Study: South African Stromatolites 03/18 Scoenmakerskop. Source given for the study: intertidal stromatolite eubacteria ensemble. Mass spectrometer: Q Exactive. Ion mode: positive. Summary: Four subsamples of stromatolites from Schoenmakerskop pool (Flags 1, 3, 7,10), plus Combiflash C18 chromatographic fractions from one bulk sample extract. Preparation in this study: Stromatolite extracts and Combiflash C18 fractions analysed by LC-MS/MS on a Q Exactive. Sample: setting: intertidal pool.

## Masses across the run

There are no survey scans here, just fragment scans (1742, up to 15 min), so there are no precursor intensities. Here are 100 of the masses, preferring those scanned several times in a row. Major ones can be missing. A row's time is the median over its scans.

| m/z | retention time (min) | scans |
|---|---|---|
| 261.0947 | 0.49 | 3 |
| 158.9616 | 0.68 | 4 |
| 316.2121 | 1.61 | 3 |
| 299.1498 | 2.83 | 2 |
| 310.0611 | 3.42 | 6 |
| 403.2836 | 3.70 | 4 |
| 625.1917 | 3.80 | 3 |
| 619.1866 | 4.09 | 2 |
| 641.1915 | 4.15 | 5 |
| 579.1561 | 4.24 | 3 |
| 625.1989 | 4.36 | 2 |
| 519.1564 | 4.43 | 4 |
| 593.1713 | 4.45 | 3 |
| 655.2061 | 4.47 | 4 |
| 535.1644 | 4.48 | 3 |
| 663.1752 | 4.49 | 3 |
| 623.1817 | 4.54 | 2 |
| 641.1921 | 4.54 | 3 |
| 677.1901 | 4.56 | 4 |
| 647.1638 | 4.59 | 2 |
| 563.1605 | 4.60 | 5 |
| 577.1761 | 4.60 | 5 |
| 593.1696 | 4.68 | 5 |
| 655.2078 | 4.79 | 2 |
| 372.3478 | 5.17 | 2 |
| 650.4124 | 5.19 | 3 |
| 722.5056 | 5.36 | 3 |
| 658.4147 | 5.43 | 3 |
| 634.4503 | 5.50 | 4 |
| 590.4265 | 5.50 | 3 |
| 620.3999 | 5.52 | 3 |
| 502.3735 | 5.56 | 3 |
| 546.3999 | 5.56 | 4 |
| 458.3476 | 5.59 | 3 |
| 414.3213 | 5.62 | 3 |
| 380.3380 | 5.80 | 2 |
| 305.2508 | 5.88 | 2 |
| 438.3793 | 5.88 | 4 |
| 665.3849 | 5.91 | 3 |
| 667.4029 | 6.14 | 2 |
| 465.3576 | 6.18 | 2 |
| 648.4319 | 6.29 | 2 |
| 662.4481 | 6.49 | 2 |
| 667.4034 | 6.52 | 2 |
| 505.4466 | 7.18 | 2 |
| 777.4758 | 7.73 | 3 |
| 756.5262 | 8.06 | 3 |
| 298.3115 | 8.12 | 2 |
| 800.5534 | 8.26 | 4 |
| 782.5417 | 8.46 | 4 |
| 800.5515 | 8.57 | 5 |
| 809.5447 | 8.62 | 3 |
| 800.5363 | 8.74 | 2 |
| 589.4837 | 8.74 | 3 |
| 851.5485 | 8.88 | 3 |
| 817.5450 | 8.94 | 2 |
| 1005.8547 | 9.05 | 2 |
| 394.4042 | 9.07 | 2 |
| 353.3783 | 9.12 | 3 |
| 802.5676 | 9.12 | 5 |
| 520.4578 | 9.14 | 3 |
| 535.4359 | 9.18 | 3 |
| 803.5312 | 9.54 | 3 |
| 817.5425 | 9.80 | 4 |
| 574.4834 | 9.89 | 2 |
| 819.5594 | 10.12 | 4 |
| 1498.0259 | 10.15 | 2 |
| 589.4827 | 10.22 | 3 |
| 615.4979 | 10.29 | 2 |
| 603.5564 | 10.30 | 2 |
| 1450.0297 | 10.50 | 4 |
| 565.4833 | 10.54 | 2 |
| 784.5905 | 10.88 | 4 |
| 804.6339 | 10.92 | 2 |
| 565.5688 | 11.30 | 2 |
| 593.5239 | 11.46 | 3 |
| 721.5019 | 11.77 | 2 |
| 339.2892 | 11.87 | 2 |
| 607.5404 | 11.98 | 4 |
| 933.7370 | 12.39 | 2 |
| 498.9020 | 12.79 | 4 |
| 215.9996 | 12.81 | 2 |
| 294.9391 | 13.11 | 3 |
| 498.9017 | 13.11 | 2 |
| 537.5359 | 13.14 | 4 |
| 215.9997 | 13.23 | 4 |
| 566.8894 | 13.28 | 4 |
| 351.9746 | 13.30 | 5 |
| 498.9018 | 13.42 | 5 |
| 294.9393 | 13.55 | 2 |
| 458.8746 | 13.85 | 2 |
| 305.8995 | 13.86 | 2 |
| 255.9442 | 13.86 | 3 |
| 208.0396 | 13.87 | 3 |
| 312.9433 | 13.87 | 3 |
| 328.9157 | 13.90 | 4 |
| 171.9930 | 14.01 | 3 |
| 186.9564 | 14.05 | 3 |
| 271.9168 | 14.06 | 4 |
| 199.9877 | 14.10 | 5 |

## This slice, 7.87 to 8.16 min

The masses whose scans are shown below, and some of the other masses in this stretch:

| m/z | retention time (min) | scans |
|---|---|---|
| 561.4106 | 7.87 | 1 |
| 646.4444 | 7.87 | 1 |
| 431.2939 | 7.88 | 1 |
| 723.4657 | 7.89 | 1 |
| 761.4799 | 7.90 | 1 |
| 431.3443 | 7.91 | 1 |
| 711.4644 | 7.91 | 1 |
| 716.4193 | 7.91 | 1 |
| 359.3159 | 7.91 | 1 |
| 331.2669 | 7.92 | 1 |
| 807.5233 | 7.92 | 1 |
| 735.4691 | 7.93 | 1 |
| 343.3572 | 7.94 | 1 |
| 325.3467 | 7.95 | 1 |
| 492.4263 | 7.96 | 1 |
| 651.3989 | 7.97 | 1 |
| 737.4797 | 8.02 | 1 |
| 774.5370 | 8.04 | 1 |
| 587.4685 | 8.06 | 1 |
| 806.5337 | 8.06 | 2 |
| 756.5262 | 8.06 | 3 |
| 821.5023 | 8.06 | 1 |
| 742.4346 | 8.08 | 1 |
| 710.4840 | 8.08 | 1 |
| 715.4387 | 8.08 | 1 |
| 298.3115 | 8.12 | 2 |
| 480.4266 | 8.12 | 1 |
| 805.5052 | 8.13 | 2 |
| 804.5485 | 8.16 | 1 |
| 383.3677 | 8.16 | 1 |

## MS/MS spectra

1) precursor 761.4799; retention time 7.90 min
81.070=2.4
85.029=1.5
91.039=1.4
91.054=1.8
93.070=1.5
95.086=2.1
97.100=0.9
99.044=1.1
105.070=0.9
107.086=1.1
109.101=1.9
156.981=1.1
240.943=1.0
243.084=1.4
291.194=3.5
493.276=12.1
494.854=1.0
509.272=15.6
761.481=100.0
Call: Best ion formula, uncertain: C41H70NaO11+. This ion alone may not settle the call. (p = 0.68).
Peak formulas, by exact mass: m/z 81.070 C6H9+ | m/z 85.029 C4H5O2+ | m/z 91.039 C3H7O3+ | m/z 91.054 C7H7+ | m/z 93.070 C7H9+ | m/z 95.086 C7H11+ | m/z 97.100 C7H13+ | m/z 99.044 C5H7O2+ | m/z 105.070 C8H9+ | m/z 107.086 C8H11+ | m/z 109.101 C8H13+ | m/z 243.084 C9H16NaO6+ | m/z 291.194 C16H28NaO3+ | m/z 493.276 C25H42NaO8+ | m/z 509.272 C25H42NaO9+ | m/z 761.481 precursor

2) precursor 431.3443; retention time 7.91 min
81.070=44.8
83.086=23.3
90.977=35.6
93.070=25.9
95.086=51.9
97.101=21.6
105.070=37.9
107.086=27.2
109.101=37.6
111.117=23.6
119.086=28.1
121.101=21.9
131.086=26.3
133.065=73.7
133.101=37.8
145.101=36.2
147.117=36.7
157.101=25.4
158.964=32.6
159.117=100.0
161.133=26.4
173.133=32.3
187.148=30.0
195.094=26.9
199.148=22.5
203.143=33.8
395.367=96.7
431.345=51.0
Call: Losses from the precursor: HCl to 395.367. Small ions: 173.133 C13H17+, 161.133 C12H17+, 159.117 C12H15+, 157.101 C12H13+, 147.117 C11H15+, 145.101 C11H13+, 133.101 C10H13+, 131.086 C10H11+, 121.101 C9H13+, 119.086 C9H11+, 111.117 C8H15+, 109.101 C8H13+, 107.086 C8H11+, 105.070 C8H9+, 97.101 C7H13+, 95.086 C7H11+, 93.070 C7H9+, 83.086 C6H11+, 81.070 C6H9+.

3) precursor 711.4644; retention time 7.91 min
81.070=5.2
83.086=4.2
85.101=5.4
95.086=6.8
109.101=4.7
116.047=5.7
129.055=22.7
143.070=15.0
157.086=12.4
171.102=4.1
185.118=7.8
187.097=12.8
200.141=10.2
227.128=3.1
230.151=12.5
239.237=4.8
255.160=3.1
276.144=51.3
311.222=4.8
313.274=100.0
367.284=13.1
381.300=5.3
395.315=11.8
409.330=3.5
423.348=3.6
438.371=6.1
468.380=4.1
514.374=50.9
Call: Small ions: 157.086 C8H13O3+, 143.070 C7H11O3+, 129.055 C6H9O3+, 95.086 C7H11+, 85.101 C6H13+, 81.070 C6H9+. Formula candidates: C34H67N2O13+ 0.10.

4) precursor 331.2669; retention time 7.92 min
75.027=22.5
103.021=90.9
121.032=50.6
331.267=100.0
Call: Likely formula C19H38O2S ([M+H]+, ion C19H39O2S+). (p = 0.99).
Peak formulas, by exact mass: m/z 75.027 C3H7S+ | m/z 103.021 C4H7OS+ | m/z 121.032 C4H9O2S+ | m/z 331.267 precursor

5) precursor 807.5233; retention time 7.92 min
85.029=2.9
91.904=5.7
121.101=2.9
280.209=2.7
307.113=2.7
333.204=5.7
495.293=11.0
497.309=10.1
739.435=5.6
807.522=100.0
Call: Small ions: 121.101 C9H13+, 85.029 C4H5O2+.

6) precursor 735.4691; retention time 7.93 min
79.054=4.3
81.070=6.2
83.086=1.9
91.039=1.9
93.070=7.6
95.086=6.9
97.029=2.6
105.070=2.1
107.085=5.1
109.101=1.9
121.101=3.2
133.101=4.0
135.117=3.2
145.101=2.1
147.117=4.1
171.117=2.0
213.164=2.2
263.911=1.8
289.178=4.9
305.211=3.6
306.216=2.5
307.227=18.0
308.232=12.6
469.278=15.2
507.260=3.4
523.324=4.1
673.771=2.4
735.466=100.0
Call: Best ion formula, uncertain: C41H67O11+. (p = 0.88).
Peak formulas, by exact mass: m/z 79.054 C6H7+ | m/z 81.070 C6H9+ | m/z 83.086 C6H11+ | m/z 91.039 C3H7O3+ | m/z 93.070 C7H9+ | m/z 95.086 C7H11+ | m/z 97.029 C5H5O2+ | m/z 105.070 C8H9+ | m/z 107.085 C8H11+ | m/z 109.101 C8H13+ | m/z 121.101 C9H13+ | m/z 133.101 C10H13+ | m/z 135.117 C10H15+ | m/z 145.101 C11H13+ | m/z 147.117 C11H15+ | m/z 171.117 C13H15+ | m/z 213.164 C16H21+ | m/z 305.211 C19H29O3+ | m/z 307.227 C19H31O3+ | m/z 507.260 C27H39O9+ | m/z 735.466 precursor

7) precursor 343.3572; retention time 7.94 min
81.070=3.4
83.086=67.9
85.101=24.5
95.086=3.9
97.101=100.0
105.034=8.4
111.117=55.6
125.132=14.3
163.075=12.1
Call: Likely formula C22H46O2 ([M+H]+, ion C22H47O2+). (p = 0.96). Class: Fatty Acyls.
Peak formulas, by exact mass: m/z 83.086 C6H11+ | m/z 85.101 C6H13+ | m/z 97.101 C7H13+ | m/z 111.117 C8H15+ | m/z 125.132 C9H17+

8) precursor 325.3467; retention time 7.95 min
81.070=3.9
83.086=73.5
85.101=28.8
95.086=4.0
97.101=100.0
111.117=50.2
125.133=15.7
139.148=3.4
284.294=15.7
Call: Appears at about the same time as scan 7, and together they fit one molecule, C22H46O2, as [M+H]+ there and [M+H-H2O]+ here. The ion is then C22H45O+.
Peak formulas, by exact mass: m/z 83.086 C6H11+ | m/z 85.101 C6H13+ | m/z 95.086 C7H11+ | m/z 97.101 C7H13+ | m/z 111.117 C8H15+ | m/z 125.133 C9H17+

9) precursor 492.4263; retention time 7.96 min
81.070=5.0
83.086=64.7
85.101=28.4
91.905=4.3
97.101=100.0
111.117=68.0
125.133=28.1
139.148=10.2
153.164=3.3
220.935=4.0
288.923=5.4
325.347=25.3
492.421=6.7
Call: Best ion formula, uncertain: C27H58NO6+. (p = 0.61).
Peak formulas, by exact mass: m/z 81.070 C6H9+ | m/z 83.086 C6H11+ | m/z 85.101 C6H13+ | m/z 97.101 C7H13+ | m/z 111.117 C8H15+ | m/z 125.133 C9H17+ | m/z 139.148 C10H19+ | m/z 325.347 C22H45O+ | m/z 492.421 precursor

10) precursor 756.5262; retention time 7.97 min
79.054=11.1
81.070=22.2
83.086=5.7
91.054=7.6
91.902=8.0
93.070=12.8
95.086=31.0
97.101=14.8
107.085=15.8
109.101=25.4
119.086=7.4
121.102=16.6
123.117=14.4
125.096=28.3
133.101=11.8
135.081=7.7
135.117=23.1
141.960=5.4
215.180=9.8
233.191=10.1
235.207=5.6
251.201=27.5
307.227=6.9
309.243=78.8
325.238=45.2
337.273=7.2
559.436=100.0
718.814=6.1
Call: Best ion formula, uncertain: C41H74NO11+. (p = 0.81).
Peak formulas, by exact mass: m/z 79.054 C6H7+ | m/z 81.070 C6H9+ | m/z 83.086 C6H11+ | m/z 91.054 C7H7+ | m/z 93.070 C7H9+ | m/z 95.086 C7H11+ | m/z 97.101 C7H13+ | m/z 107.085 C8H11+ | m/z 109.101 C8H13+ | m/z 119.086 C9H11+ | m/z 121.102 C9H13+ | m/z 123.117 C9H15+ | m/z 125.096 C8H13O+ | m/z 133.101 C10H13+ | m/z 135.081 C9H11O+ | m/z 135.117 C10H15+ | m/z 215.180 C16H23+ | m/z 251.201 C16H27O2+ | m/z 307.227 C19H31O3+ | m/z 309.243 C19H33O3+ | m/z 325.238 C19H33O4+ | m/z 337.273 C21H37O3+ | m/z 559.436 C35H59O5+

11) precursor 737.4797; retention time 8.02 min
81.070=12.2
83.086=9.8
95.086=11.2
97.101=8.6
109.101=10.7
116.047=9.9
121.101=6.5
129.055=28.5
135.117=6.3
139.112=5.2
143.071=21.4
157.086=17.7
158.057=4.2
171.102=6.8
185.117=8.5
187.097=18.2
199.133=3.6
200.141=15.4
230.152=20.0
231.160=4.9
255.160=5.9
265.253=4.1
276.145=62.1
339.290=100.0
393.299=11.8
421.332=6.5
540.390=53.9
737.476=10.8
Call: Small ions: 171.102 C9H15O3+, 157.086 C8H13O3+, 143.071 C7H11O3+, 139.112 C9H15O+, 135.117 C10H15+, 129.055 C6H9O3+, 121.101 C9H13+, 109.101 C8H13+, 97.101 C7H13+, 95.086 C7H11+, 83.086 C6H11+, 81.070 C6H9+. Formula candidates: C36H69N2O13+ 0.13.

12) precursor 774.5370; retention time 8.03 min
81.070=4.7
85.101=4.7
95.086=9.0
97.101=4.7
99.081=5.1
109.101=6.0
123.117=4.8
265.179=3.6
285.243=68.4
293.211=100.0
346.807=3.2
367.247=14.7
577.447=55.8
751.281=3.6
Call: Best ion formula, uncertain: C41H76NO12+. This ion alone may not settle the call. (p = 0.66).
Peak formulas, by exact mass: m/z 81.070 C6H9+ | m/z 85.101 C6H13+ | m/z 95.086 C7H11+ | m/z 97.101 C7H13+ | m/z 99.081 C6H11O+ | m/z 109.101 C8H13+ | m/z 123.117 C9H15+ | m/z 285.243 C17H33O3+ | m/z 293.211 C18H29O3+ | m/z 367.247 C21H35O5+ | m/z 577.447 C35H61O6+

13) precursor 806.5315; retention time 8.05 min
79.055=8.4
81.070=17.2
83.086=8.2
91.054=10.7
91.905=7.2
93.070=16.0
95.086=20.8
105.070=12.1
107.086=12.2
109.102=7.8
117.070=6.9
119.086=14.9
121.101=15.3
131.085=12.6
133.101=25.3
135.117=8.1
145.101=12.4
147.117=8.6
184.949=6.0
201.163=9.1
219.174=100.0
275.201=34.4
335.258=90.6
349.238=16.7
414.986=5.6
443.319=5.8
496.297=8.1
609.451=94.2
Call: Best ion formula, uncertain: C45H77NO9P+. (p = 0.61).
Peak formulas, by exact mass: m/z 79.055 C6H7+ | m/z 81.070 C6H9+ | m/z 83.086 C6H11+ | m/z 91.054 C7H7+ | m/z 93.070 C7H9+ | m/z 95.086 C7H11+ | m/z 105.070 C8H9+ | m/z 107.086 C8H11+ | m/z 109.102 C8H13+ | m/z 117.070 C9H9+ | m/z 119.086 C9H11+ | m/z 121.101 C9H13+ | m/z 131.085 C10H11+ | m/z 133.101 C10H13+ | m/z 135.117 C10H15+ | m/z 145.101 C11H13+ | m/z 147.117 C11H15+ | m/z 184.949 C2H2O8P+ | m/z 219.174 C15H23O+ | m/z 275.201 C18H27O2+ | m/z 335.258 C21H35O3+ | m/z 349.238 C21H33O4+

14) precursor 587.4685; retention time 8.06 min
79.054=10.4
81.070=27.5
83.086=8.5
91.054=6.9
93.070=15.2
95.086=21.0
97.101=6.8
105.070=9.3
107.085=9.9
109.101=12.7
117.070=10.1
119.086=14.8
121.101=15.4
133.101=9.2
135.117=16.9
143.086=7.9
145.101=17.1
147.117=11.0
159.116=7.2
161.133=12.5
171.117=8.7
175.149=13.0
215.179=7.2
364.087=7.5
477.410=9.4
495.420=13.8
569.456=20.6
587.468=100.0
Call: Likely formula C37H62O5 ([M+H]+, ion C37H63O5+). (p = 0.83). Class: Glycerolipids.
Peak formulas, by exact mass: m/z 79.054 C6H7+ | m/z 81.070 C6H9+ | m/z 83.086 C6H11+ | m/z 91.054 C7H7+ | m/z 93.070 C7H9+ | m/z 95.086 C7H11+ | m/z 97.101 C7H13+ | m/z 105.070 C8H9+ | m/z 107.085 C8H11+ | m/z 109.101 C8H13+ | m/z 117.070 C9H9+ | m/z 119.086 C9H11+ | m/z 121.101 C9H13+ | m/z 133.101 C10H13+ | m/z 135.117 C10H15+ | m/z 143.086 C11H11+ | m/z 145.101 C11H13+ | m/z 147.117 C11H15+ | m/z 159.116 C12H15+ | m/z 161.133 C12H17+ | m/z 171.117 C13H15+ | m/z 175.149 C13H19+ | m/z 215.179 C16H23+ | m/z 477.410 C34H53O+ | m/z 495.420 C34H55O2+ (loss of C3H8O3) | m/z 569.456 C37H61O4+ (loss of H2O) | m/z 587.468 precursor

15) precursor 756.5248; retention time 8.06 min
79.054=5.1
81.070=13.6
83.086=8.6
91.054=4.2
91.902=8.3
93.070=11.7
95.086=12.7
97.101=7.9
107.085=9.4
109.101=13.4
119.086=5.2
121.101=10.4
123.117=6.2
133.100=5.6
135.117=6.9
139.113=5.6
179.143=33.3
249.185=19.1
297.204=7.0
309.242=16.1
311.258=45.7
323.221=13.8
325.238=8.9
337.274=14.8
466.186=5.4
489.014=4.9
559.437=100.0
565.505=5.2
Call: Best ion formula, uncertain: C41H74NO11+. This scan alone may not settle the call. (p = 0.75).
Peak formulas, by exact mass: m/z 79.054 C6H7+ | m/z 81.070 C6H9+ | m/z 83.086 C6H11+ | m/z 91.054 C7H7+ | m/z 93.070 C7H9+ | m/z 95.086 C7H11+ | m/z 97.101 C7H13+ | m/z 107.085 C8H11+ | m/z 109.101 C8H13+ | m/z 119.086 C9H11+ | m/z 121.101 C9H13+ | m/z 123.117 C9H15+ | m/z 133.100 C10H13+ | m/z 135.117 C10H15+ | m/z 139.113 C9H15O+ | m/z 179.143 C12H19O+ | m/z 249.185 C16H25O2+ | m/z 309.242 C19H33O3+ | m/z 311.258 C19H35O3+ | m/z 323.221 C19H31O4+ | m/z 325.238 C19H33O4+ | m/z 337.274 C21H37O3+ | m/z 559.437 C35H59O5+

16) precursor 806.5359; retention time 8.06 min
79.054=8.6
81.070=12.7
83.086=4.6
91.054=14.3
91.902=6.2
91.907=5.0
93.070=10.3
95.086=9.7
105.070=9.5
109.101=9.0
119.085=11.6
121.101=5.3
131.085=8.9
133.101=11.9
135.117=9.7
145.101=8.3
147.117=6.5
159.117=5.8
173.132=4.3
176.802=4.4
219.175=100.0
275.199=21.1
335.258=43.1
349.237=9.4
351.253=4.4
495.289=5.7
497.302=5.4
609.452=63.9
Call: Best ion formula, uncertain: C45H77NO9P+. (p = 0.61).
Peak formulas, by exact mass: m/z 79.054 C6H7+ | m/z 81.070 C6H9+ | m/z 83.086 C6H11+ | m/z 91.054 C7H7+ | m/z 93.070 C7H9+ | m/z 95.086 C7H11+ | m/z 105.070 C8H9+ | m/z 109.101 C8H13+ | m/z 119.085 C9H11+ | m/z 121.101 C9H13+ | m/z 131.085 C10H11+ | m/z 133.101 C10H13+ | m/z 135.117 C10H15+ | m/z 145.101 C11H13+ | m/z 147.117 C11H15+ | m/z 159.117 C12H15+ | m/z 173.132 C13H17+ | m/z 219.175 C15H23O+ | m/z 335.258 C21H35O3+ | m/z 349.237 C21H33O4+ | m/z 351.253 C21H35O4+ | m/z 495.289 C27H44O6P+ | m/z 497.302 C27H46O6P+ | m/z 609.452 C39H61O5+

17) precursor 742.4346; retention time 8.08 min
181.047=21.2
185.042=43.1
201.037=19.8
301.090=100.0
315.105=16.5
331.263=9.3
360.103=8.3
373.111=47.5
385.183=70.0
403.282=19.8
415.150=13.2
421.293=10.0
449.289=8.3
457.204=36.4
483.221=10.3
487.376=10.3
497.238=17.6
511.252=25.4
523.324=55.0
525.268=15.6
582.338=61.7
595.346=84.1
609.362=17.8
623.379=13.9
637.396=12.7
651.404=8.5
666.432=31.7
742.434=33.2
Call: Formula candidates: C36H65NNaO13+ 0.11.

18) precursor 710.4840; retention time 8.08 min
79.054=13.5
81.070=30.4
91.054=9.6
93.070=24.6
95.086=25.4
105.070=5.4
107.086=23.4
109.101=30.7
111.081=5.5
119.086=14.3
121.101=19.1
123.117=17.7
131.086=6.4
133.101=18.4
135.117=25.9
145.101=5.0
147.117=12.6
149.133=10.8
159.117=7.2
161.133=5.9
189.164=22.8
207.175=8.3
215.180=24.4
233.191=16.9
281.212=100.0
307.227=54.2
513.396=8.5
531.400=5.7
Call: Lipid: MGDG 14:2_16:3 (C39H64O10, [M+NH4]+).
Peak formulas, by exact mass: m/z 79.054 C6H7+ | m/z 81.070 C6H9+ | m/z 91.054 C7H7+ | m/z 93.070 C7H9+ | m/z 95.086 C7H11+ | m/z 105.070 C8H9+ | m/z 107.086 C8H11+ | m/z 109.101 C8H13+ | m/z 111.081 C7H11O+ | m/z 119.086 C9H11+ | m/z 121.101 C9H13+ | m/z 123.117 C9H15+ | m/z 131.086 C10H11+ | m/z 133.101 C10H13+ | m/z 135.117 C10H15+ | m/z 145.101 C11H13+ | m/z 147.117 C11H15+ | m/z 149.133 C11H17+ | m/z 159.117 C12H15+ | m/z 161.133 C12H17+ | m/z 189.164 C14H21+ | m/z 207.175 C14H23O+ | m/z 215.180 C16H23+ | m/z 233.191 C16H25O+ | m/z 281.212 C17H29O3+ | m/z 307.227 C19H31O3+ | m/z 513.396 C33H53O4+

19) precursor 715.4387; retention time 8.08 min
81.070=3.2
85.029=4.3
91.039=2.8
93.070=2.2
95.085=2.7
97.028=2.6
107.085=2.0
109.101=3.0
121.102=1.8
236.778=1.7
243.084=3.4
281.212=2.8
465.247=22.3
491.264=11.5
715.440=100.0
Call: Elutes with scan 18, and the two masses fit one molecule, C39H64O10, as [M+NH4]+ there and [M+Na]+ here. That would make the ion C39H64NaO10+.
Peak formulas, by exact mass: m/z 81.070 C6H9+ | m/z 85.029 C4H5O2+ | m/z 91.039 C3H7O3+ | m/z 93.070 C7H9+ | m/z 95.085 C7H11+ | m/z 97.028 C5H5O2+ | m/z 107.085 C8H11+ | m/z 109.101 C8H13+ | m/z 121.102 C9H13+ | m/z 243.084 C9H16NaO6+ | m/z 281.212 C17H29O3+ | m/z 465.247 C23H38NaO8+ | m/z 715.440 precursor

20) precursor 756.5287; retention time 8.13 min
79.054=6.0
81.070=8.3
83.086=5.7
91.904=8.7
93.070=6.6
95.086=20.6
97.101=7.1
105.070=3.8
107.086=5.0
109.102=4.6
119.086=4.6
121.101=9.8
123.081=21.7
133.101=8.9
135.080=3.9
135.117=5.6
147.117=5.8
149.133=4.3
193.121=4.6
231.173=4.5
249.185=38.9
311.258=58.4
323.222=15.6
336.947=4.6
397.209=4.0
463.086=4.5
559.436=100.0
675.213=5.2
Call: Best ion formula, uncertain: C41H74NO11+. This scan alone may not settle the call. (p = 0.69).
Peak formulas, by exact mass: m/z 79.054 C6H7+ | m/z 81.070 C6H9+ | m/z 83.086 C6H11+ | m/z 93.070 C7H9+ | m/z 95.086 C7H11+ | m/z 97.101 C7H13+ | m/z 107.086 C8H11+ | m/z 109.102 C8H13+ | m/z 119.086 C9H11+ | m/z 121.101 C9H13+ | m/z 123.081 C8H11O+ | m/z 133.101 C10H13+ | m/z 135.117 C10H15+ | m/z 147.117 C11H15+ | m/z 149.133 C11H17+ | m/z 249.185 C16H25O2+ | m/z 311.258 C19H35O3+ | m/z 323.222 C19H31O4+ | m/z 559.436 C35H59O5+

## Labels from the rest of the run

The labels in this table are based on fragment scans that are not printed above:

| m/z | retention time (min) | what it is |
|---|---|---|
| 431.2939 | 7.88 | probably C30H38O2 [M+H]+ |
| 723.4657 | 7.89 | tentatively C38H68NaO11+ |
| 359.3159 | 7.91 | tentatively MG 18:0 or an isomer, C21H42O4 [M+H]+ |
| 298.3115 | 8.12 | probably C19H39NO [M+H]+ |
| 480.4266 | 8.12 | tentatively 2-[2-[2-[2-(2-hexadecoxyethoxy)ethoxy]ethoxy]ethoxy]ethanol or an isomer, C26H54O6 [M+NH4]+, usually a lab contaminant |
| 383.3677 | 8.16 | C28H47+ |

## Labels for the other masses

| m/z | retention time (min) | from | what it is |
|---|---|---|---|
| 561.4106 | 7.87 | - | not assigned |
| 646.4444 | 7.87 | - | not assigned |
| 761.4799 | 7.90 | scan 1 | tentatively C41H70NaO11+ |
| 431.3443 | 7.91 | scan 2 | not assigned |
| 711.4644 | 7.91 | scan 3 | not assigned |
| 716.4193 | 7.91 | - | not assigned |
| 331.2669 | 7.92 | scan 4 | probably C19H38O2S [M+H]+ |
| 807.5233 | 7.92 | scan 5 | not assigned |
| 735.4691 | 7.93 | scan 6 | tentatively C41H67O11+ |
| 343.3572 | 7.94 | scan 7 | probably C22H46O2 [M+H]+ |
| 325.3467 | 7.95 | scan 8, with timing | probably [M+H-H2O]+ of the molecule that gives 343.3572 (C22H46O2) |
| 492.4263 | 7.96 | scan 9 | tentatively C27H58NO6+ |
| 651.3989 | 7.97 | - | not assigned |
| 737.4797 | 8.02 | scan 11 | not assigned |
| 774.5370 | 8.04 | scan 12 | tentatively C41H76NO12+ |
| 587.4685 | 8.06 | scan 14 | probably C37H62O5 [M+H]+ |
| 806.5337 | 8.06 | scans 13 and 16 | tentatively C45H77NO9P+ |
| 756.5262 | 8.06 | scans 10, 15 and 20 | tentatively C41H74NO11+ |
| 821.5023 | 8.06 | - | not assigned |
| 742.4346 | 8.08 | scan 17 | not assigned |
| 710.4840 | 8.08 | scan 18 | MGDG 14:2_16:3, C39H64O10 [M+NH4]+ |
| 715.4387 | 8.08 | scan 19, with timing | probably [M+Na]+ of the molecule that gives 710.4840 (MGDG 14:2_16:3) |
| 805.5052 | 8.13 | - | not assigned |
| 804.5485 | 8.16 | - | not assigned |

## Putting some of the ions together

- At 7.94 min, 2 masses probably come from one molecule, C22H46O2: 343.3572 [M+H]+ and 325.3467 [M+H-H2O]+.
- At 8.08 min, 2 masses probably come from one molecule, MGDG 14:2_16:3 (C39H64O10): 710.4840 [M+NH4]+ and 715.4387 [M+Na]+.